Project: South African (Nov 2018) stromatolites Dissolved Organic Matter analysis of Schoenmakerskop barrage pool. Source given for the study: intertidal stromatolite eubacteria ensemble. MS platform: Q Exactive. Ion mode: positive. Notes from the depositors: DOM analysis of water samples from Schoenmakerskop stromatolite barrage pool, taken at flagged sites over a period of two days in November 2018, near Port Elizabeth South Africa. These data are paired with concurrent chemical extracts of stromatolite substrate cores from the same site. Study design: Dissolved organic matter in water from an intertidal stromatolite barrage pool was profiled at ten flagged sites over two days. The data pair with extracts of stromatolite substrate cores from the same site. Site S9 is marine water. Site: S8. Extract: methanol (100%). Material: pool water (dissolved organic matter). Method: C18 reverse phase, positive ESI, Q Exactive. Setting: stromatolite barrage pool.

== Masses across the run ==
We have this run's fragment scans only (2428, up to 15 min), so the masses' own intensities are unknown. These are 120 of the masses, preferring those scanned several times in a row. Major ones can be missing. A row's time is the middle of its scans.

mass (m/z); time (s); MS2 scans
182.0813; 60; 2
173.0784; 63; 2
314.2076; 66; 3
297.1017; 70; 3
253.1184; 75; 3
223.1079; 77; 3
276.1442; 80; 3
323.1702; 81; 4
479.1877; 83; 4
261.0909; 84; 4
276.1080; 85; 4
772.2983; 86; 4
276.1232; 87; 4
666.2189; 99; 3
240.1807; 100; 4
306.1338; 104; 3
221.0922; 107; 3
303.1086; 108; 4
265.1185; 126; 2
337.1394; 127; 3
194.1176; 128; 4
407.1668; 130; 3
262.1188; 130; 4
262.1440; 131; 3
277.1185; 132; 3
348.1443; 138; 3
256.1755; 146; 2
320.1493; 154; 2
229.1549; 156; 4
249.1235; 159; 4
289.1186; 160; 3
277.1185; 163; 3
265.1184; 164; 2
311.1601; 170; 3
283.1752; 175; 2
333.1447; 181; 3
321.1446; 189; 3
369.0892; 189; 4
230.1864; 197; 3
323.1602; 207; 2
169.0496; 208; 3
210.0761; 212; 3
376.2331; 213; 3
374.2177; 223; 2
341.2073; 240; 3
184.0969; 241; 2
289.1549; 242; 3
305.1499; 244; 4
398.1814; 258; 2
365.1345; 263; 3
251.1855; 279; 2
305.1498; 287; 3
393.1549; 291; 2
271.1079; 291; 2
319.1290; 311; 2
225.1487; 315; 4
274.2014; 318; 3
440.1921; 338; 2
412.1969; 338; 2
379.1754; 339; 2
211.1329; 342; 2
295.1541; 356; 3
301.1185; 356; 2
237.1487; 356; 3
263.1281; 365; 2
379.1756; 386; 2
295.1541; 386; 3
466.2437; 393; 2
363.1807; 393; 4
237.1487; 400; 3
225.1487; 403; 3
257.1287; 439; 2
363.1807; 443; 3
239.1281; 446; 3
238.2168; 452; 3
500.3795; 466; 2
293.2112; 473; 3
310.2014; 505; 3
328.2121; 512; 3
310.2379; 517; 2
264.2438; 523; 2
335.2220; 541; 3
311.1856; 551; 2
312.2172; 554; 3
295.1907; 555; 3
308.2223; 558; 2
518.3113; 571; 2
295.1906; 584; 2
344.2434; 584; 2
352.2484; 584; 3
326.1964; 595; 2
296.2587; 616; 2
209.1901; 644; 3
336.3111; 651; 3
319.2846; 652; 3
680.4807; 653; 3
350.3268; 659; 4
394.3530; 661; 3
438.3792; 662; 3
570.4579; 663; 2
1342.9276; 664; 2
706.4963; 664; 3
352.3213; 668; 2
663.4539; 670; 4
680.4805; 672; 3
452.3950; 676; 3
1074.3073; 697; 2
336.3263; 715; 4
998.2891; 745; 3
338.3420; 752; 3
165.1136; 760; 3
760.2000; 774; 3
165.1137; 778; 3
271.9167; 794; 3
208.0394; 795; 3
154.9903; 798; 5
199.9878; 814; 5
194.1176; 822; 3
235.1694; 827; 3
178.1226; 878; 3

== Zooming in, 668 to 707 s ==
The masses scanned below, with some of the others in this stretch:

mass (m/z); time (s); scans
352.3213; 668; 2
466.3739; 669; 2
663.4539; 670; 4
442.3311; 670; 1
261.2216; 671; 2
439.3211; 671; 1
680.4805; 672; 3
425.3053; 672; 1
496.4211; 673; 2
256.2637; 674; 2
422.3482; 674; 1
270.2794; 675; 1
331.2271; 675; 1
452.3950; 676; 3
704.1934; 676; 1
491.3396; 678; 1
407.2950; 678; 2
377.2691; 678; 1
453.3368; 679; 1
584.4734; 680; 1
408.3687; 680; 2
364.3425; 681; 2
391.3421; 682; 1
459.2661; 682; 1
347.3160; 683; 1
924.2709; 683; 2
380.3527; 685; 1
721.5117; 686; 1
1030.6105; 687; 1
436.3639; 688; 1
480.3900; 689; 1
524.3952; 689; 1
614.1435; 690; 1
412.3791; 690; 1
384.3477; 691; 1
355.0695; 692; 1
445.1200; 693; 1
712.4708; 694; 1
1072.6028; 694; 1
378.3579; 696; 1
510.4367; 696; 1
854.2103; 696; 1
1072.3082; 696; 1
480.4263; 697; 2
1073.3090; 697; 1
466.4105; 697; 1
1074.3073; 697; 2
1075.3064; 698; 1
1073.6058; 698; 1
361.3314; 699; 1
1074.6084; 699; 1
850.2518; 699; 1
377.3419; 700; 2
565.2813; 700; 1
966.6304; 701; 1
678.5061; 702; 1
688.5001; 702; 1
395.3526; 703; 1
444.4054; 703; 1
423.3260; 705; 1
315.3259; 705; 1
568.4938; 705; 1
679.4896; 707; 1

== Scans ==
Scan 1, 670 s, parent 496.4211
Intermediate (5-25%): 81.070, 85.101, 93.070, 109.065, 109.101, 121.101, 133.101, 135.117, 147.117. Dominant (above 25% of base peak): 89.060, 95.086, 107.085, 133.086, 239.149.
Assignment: Ion formula probably C26H58NO7+.
Chance of each structure for C26H54O7 [M+NH4]+: 3,6,9,12,15,18-Hexaoxadotriacontan-1-ol, CCCCCCCCCCCCCCOCCOCCOCCOCCOCCOCCO: 10% | not listed: 90%
Annotated peaks: 81.070 C6H9+ | 85.101 C6H13+ | 93.070 C7H9+ | 95.086 C7H11+ | 107.085 C8H11+ | 109.065 C7H9O+ | 109.101 C8H13+ | 135.117 C10H15+ | 147.117 C11H15+ | 239.149 C10H23O6+

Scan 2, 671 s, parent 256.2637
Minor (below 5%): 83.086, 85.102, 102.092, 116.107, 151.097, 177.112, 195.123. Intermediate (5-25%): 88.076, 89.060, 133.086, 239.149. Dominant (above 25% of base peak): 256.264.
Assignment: Composition C16H34NO+; not identified further.

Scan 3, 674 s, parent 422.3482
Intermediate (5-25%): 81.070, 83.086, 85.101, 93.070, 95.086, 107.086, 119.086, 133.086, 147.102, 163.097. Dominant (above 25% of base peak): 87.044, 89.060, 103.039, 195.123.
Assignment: Ion C22H48NO6+, likely [M+NH4]+ of C22H44O6; structure open.
Annotated peaks: 81.070 C6H9+ | 83.086 C6H11+ | 85.101 C6H13+ | 87.044 C4H7O2+ | 93.070 C7H9+ | 95.086 C7H11+ | 103.039 C4H7O3+ | 107.086 C8H11+ | 119.086 C9H11+ | 147.102 C7H15O3+ | 163.097 C7H15O4+ | 195.123 C8H19O5+

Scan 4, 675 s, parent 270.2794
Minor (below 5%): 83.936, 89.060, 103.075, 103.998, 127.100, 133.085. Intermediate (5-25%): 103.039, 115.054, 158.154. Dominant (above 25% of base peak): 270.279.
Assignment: Ion formula probably C17H36NO+.

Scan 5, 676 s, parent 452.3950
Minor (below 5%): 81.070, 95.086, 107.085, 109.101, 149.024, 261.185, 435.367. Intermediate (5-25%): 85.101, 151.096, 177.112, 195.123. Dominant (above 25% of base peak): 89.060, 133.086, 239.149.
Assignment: Likely CCCCCCCCCCCCCCOCCOCCOCCOCCOCCO or a close isomer (C24H50O6, [M+NH4]+). Likely class: Organooxygen compounds.
Annotated peaks: 85.101 C6H13+ | 95.086 C7H11+ | 151.096 C6H15O4+ | 195.123 C8H19O5+ | 239.149 C10H23O6+

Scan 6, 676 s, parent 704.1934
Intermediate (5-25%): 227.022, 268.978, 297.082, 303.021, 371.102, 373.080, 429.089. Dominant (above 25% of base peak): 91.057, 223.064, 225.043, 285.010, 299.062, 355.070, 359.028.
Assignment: Likely siloxane background ion.

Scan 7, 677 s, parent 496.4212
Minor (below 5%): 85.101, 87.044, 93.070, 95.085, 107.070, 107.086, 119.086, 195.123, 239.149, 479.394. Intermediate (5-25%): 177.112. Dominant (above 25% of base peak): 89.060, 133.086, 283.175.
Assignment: Ion C26H58NO7+, likely [M+NH4]+ of C26H54O7; structure open. Likely class: Organooxygen compounds.
Annotated peaks: 95.085 C7H11+ | 107.086 C8H11+ | 195.123 C8H19O5+ | 239.149 C10H23O6+ | 283.175 C12H27O7+

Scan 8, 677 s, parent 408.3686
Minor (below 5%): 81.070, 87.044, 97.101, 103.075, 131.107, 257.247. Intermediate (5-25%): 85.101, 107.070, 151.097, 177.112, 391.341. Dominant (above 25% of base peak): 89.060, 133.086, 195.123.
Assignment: Tentatively 2-[2-[2-(2-tetradecoxyethoxy)ethoxy]ethoxy]ethanol, CCCCCCCCCCCCCCOCCOCCOCCOCCO or a related isomer (C22H46O5, [M+NH4]+). Likely class: Organooxygen compounds.
Annotated peaks: 85.101 C6H13+ | 103.075 C5H11O2+ | 107.070 C4H11O3+ | 151.097 C6H15O4+ | 195.123 C8H19O5+ | 391.341 C22H47O5+ (loss of NH3)

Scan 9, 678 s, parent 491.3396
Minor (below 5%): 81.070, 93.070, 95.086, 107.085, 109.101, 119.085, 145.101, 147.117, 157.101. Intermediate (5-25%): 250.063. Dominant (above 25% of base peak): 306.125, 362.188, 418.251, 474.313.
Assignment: Ion formula probably C28H48N2O3P+. This ion alone may not settle the call.
Annotated peaks: 250.063 C12H13NO3P+ | 306.125 C16H21NO3P+ | 362.188 C20H29NO3P+ | 418.251 C24H37NO3P+ (loss of C4H11N) | 474.313 C28H45NO3P+ (loss of NH3)

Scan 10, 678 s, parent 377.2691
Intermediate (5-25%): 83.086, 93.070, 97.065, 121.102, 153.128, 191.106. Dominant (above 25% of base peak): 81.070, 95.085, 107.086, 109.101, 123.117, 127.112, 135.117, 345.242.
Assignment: Ion C23H37O4+, likely [M+H]+ of C23H36O4; structure open.
Annotated peaks: 81.070 C6H9+ | 83.086 C6H11+ | 93.070 C7H9+ | 95.085 C7H11+ | 97.065 C6H9O+ | 107.086 C8H11+ | 109.101 C8H13+ | 123.117 C9H15+ | 127.112 C8H15O+ | 135.117 C10H15+ | 153.128 C10H17O+ | 191.106 C12H15O2+ | 345.242 C22H33O3+ (loss of CH4O)

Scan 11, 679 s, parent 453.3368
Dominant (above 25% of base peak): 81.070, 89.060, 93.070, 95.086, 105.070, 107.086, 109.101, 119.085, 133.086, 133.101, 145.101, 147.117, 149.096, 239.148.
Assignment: Ion C30H45O3+, likely [M+H]+ of C30H44O3; structure open.
Chance of each structure for C30H44O3 [M+H]+: CC(C=CC=C(C)C=CC1=C(C)CC(O)CC1(C)C)=CC=CC=C(C)C1OCC(C)(C)CO1: 6% | CC(C=CC=C(C)C=CC1C(C)(C)CC(O)CC1(C)O)=CC=CC=C(C)C=CC=C(C)CO (in silico): 4% | not listed: 90%
Annotated peaks: 81.070 C6H9+ | 93.070 C7H9+ | 95.086 C7H11+ | 105.070 C8H9+ | 107.086 C8H11+ | 109.101 C8H13+ | 119.085 C9H11+ | 145.101 C11H13+ | 147.117 C11H15+ | 149.096 C10H13O+

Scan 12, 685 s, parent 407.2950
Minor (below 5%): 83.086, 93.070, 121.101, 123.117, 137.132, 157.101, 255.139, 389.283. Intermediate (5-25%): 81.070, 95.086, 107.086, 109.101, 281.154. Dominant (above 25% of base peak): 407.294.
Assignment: Ion formula probably C28H39O2+.
Annotated peaks: 81.070 C6H9+ | 83.086 C6H11+ | 93.070 C7H9+ | 95.086 C7H11+ | 107.086 C8H11+ | 109.101 C8H13+ | 123.117 C9H15+ | 137.132 C10H17+ | 157.101 C12H13+ | 281.154 C19H21O2+ | 389.283 C28H37O+ (loss of H2O) | 407.294 precursor

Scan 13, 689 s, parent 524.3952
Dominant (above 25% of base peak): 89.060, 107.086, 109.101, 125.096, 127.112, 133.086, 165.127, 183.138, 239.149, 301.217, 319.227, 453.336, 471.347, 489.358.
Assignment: Ion formula probably C30H54NO6+.
Annotated peaks: 107.086 C8H11+ | 109.101 C8H13+ | 125.096 C8H13O+ | 127.112 C8H15O+ | 165.127 C11H17O+ | 183.138 C11H19O2+ | 239.149 C10H23O6+ | 319.227 C20H31O3+ | 453.336 C30H45O3+ | 471.347 C30H47O4+ (loss of 2 H2O + NH3) | 489.358 C30H49O5+ (loss of H2O + NH3)

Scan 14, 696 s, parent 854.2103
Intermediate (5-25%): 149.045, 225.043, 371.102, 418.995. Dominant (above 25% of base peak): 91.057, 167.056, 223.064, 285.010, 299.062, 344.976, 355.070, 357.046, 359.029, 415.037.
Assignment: Likely siloxane background ion.

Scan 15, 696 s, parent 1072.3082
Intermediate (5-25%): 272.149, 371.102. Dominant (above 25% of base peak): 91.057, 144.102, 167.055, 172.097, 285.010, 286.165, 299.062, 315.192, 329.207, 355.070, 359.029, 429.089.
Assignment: Likely siloxane background ion.

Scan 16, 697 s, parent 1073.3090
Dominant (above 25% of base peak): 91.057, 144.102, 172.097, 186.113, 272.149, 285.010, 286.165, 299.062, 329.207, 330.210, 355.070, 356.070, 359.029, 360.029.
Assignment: Likely siloxane background ion. A better scan would help confirm this.

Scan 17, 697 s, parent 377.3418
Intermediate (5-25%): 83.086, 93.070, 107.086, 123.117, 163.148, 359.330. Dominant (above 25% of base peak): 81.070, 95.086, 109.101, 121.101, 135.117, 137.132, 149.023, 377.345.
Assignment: Composition C25H45O2+; not identified further.
Annotated peaks: 81.070 C6H9+ | 83.086 C6H11+ | 93.070 C7H9+ | 95.086 C7H11+ | 107.086 C8H11+ | 109.101 C8H13+ | 123.117 C9H15+ | 135.117 C10H15+ | 137.132 C10H17+ | 163.148 C12H19+ | 359.330 C25H43O+ (loss of H2O) | 377.345 precursor

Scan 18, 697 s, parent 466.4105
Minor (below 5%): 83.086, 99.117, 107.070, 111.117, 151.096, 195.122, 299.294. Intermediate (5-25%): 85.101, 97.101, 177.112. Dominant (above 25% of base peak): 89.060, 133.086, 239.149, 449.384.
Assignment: Tentatively CCCCCCCCCCCCCCCOCCOCCOCCOCCOCCO or a related isomer (C25H52O6, [M+NH4]+). Likely class: Organooxygen compounds.
Annotated peaks: 83.086 C6H11+ | 85.101 C6H13+ | 97.101 C7H13+ | 151.096 C6H15O4+ | 239.149 C10H23O6+ | 449.384 C25H53O6+ (loss of NH3)

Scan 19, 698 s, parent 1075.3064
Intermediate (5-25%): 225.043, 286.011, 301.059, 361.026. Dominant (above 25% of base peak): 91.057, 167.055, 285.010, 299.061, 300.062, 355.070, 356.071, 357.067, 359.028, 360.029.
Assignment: Likely siloxane background ion.

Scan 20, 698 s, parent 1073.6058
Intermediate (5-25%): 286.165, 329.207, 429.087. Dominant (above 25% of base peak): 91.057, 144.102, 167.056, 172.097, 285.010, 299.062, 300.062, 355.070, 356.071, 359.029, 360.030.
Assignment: Likely siloxane background ion.

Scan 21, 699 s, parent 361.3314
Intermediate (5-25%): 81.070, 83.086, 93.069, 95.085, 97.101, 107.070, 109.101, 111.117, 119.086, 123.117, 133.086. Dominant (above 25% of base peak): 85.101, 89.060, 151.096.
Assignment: Likely 2-[2-(2-pentadecoxyethoxy)ethoxy]ethanol, CCCCCCCCCCCCCCCOCCOCCOCCO or a close isomer (C21H44O4, [M+H]+). Likely class: Organooxygen compounds.
Annotated peaks: 81.070 C6H9+ | 83.086 C6H11+ | 85.101 C6H13+ | 93.069 C7H9+ | 95.085 C7H11+ | 97.101 C7H13+ | 107.070 C4H11O3+ | 109.101 C8H13+ | 111.117 C8H15+ | 119.086 C9H11+ | 123.117 C9H15+ | 151.096 C6H15O4+

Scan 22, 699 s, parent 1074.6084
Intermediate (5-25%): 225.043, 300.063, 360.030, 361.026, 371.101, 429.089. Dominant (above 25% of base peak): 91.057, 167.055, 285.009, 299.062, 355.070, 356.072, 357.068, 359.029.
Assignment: Ion C50H86N7O18+, likely [M+NH4]+ of C50H82N6O18; structure open. The selected precursor is its M+2 isotope peak.

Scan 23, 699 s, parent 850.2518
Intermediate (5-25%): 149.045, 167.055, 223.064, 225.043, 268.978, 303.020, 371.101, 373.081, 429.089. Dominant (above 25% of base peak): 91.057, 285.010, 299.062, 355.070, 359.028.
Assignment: Likely siloxane background ion.

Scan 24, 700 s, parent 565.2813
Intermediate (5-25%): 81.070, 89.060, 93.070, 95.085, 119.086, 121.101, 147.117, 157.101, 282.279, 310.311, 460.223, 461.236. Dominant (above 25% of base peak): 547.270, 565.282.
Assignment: Ion C34H37N4O4+, likely [M+H]+ of C34H36N4O4; structure open. Likely class: Tetrapyrroles and derivatives. A better scan would help confirm this.
Chance of each structure for C34H36N4O4 [M+H]+: C=Cc1c(C)c2cc3nc(c4c5nc(cc6[nH]c(cc1[nH]2)c(C)c6CC)C(C)=C5COC4=O)C(CCC(=O)OC)C3C: 13% | C=Cc1c2[nH]c(c1C)C=C1NC(=C3c4[nH]c(c(C)c4C(=O)C3C(=O)OC)C=c3[nH]c(c(C=O)c3CC)=C2)C(CC)C1C: 5% | C=Cc1c2[nH]c(c1C)C=C1NC(=C3c4[nH]c(c(C)c4C(=O)C3C=O)C=c3[nH]c(c(C)c3CC)=C2)C(CCC(=O)O)C1C: 5% | not listed: 77%
Annotated peaks: 81.070 C6H9+ | 93.070 C7H9+ | 95.085 C7H11+ | 119.086 C9H11+ | 147.117 C11H15+ | 157.101 C12H13+ | 460.223 C27H30N3O4+ | 461.236 C32H31NO2+• | 547.270 C34H35N4O3+ (loss of H2O) | 565.282 precursor

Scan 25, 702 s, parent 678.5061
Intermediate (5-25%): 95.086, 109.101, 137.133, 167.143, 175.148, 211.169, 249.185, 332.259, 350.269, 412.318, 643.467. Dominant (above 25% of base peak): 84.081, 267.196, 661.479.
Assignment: Neutral losses: NH3 to 661.479. Candidate ion formulas, none certain: C38H68N3O7+ 0.61; C36H73NO8P+ 0.35. Under C38H68N3O7+: assigned product ions: 661.479 C38H65N2O7+, 643.467 C38H63N2O6+, 412.318 C22H42N3O4+, 350.269 C21H36NO3+, 332.259 C21H34NO2+, 267.196 C16H27O3+, 249.185 C16H25O2+, 211.169 C13H23O2+, 175.148 C13H19+, 167.143 C11H19O+, 137.133 C10H17+, 109.101 C8H13+, 95.086 C7H11+, 84.081 C5H10N+. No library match.

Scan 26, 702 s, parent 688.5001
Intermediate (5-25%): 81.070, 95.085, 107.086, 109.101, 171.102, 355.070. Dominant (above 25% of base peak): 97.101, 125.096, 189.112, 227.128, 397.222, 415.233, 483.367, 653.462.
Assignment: Ion formula probably C37H70NO10+.
Annotated peaks: 81.070 C6H9+ | 95.085 C7H11+ | 97.101 C7H13+ | 107.086 C8H11+ | 109.101 C8H13+ | 125.096 C8H13O+ | 171.102 C9H15O3+ | 189.112 C9H17O4+ | 227.128 C12H19O4+ | 415.233 C21H35O8+ | 483.367 C28H51O6+ | 653.462 C37H65O9+ (loss of H2O + NH3)

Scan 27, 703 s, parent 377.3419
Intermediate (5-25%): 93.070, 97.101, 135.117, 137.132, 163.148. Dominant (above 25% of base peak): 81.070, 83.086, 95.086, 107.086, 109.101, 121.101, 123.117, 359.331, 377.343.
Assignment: Composition C25H45O2+; not identified further.
Annotated peaks: 81.070 C6H9+ | 83.086 C6H11+ | 93.070 C7H9+ | 95.086 C7H11+ | 97.101 C7H13+ | 107.086 C8H11+ | 109.101 C8H13+ | 123.117 C9H15+ | 135.117 C10H15+ | 137.132 C10H17+ | 163.148 C12H19+ | 359.331 C25H43O+ (loss of H2O) | 377.343 precursor

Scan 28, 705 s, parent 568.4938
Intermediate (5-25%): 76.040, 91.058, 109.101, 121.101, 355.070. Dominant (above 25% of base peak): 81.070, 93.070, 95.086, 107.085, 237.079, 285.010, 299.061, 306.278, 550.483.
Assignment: Probably Cer 34:2;O4, C34H65NO5, as [M+H]+.
Annotated peaks: 76.040 C2H6NO2+ | 81.070 C6H9+ | 93.070 C7H9+ | 95.086 C7H11+ | 107.085 C8H11+ | 109.101 C8H13+ | 306.278 C20H36NO+ | 550.483 C34H64NO4+ (loss of H2O)

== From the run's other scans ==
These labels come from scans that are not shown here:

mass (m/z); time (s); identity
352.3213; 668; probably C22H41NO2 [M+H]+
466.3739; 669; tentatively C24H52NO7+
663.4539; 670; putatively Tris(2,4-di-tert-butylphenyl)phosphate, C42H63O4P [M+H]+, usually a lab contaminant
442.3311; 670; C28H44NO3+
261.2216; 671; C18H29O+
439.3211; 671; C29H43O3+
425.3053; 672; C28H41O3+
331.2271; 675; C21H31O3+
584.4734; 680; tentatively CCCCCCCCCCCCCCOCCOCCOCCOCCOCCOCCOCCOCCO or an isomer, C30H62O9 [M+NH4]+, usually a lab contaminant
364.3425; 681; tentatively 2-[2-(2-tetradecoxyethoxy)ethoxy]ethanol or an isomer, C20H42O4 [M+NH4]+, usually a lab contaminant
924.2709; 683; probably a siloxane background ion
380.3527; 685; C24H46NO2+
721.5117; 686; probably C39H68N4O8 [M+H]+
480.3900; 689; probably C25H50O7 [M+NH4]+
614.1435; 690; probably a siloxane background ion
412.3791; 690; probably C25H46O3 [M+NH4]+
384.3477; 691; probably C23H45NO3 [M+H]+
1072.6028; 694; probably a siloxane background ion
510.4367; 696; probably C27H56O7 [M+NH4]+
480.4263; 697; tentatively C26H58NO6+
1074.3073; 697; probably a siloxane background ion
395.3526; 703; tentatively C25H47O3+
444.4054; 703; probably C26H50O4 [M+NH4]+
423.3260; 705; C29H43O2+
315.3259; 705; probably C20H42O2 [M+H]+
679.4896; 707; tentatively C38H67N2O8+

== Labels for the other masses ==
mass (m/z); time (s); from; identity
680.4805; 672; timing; probably [M+NH4]+ of the molecule that gives 663.4539 (putatively Tris(2,4-di-tert-butylphenyl)phosphate), usually a lab contaminant
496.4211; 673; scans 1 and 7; probably C26H54O7 [M+NH4]+, in a PEG-type series, so probably a contaminant
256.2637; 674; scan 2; probably C16H34NO+
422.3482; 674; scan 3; probably C22H44O6 [M+NH4]+
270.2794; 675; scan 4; tentatively C17H36NO+
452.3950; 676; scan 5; likely CCCCCCCCCCCCCCOCCOCCOCCOCCOCCO or an isomer, C24H50O6 [M+NH4]+, usually a lab contaminant
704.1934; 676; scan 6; probably a siloxane background ion
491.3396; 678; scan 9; tentatively C28H48N2O3P+
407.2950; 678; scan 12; tentatively C28H39O2+
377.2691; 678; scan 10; probably C23H36O4 [M+H]+
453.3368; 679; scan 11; probably C30H44O3 [M+H]+
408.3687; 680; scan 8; tentatively 2-[2-[2-(2-tetradecoxyethoxy)ethoxy]ethoxy]ethanol or an isomer, C22H46O5 [M+NH4]+, usually a lab contaminant
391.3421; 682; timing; probably [M+H]+ of the molecule that gives 408.3687 (C22H46O5), usually a lab contaminant
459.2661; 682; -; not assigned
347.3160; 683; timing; probably [M+H]+ of the molecule that gives 364.3425 (tentatively 2-[2-(2-tetradecoxyethoxy)ethoxy]ethanol or an isomer), usually a lab contaminant
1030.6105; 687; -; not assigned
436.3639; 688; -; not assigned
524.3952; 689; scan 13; tentatively C30H54NO6+
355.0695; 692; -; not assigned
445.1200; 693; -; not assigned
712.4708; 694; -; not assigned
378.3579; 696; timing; probably [M+NH4]+ of the molecule that gives 361.3314 (likely 2-[2-(2-pentadecoxyethoxy)ethoxy]ethanol or an isomer), usually a lab contaminant
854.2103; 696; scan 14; probably a siloxane background ion
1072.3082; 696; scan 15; probably a siloxane background ion
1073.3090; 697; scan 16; probably a siloxane background ion
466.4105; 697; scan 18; tentatively CCCCCCCCCCCCCCCOCCOCCOCCOCCOCCO or an isomer, C25H52O6 [M+NH4]+, usually a lab contaminant
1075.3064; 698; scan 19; probably a siloxane background ion
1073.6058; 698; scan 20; probably a siloxane background ion
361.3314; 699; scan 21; likely 2-[2-(2-pentadecoxyethoxy)ethoxy]ethanol or an isomer, C21H44O4 [M+H]+, usually a lab contaminant
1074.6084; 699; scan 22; perhaps an isotope peak of C50H86N7O18+
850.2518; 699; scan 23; probably a siloxane background ion
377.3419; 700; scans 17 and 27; C25H45O2+
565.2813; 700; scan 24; probably C34H36N4O4 [M+H]+
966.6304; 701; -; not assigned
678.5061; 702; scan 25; not assigned
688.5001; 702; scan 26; tentatively C37H70NO10+
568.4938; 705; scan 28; likely Cer 34:2;O4, C34H65NO5 [M+H]+

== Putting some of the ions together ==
- At 670 s, 2 masses probably come from one molecule, putatively Tris(2,4-di-tert-butylphenyl)phosphate (C42H63O4P), usually a lab contaminant: 663.4539 [M+H]+ and 680.4805 [M+NH4]+.
- At 680 s, 2 masses probably come from one molecule, tentatively 2-[2-[2-(2-tetradecoxyethoxy)ethoxy]ethoxy]ethanol or an isomer (C22H46O5), usually a lab contaminant: 408.3687 [M+NH4]+ and 391.3421 [M+H]+.
- At 681 s, 2 masses probably come from one molecule, tentatively 2-[2-(2-tetradecoxyethoxy)ethoxy]ethanol or an isomer (C20H42O4), usually a lab contaminant: 364.3425 [M+NH4]+ and 347.3160 [M+H]+.
- At 699 s, 2 masses probably come from one molecule, likely 2-[2-(2-pentadecoxyethoxy)ethoxy]ethanol or an isomer (C21H44O4), usually a lab contaminant: 361.3314 [M+H]+ and 378.3579 [M+NH4]+.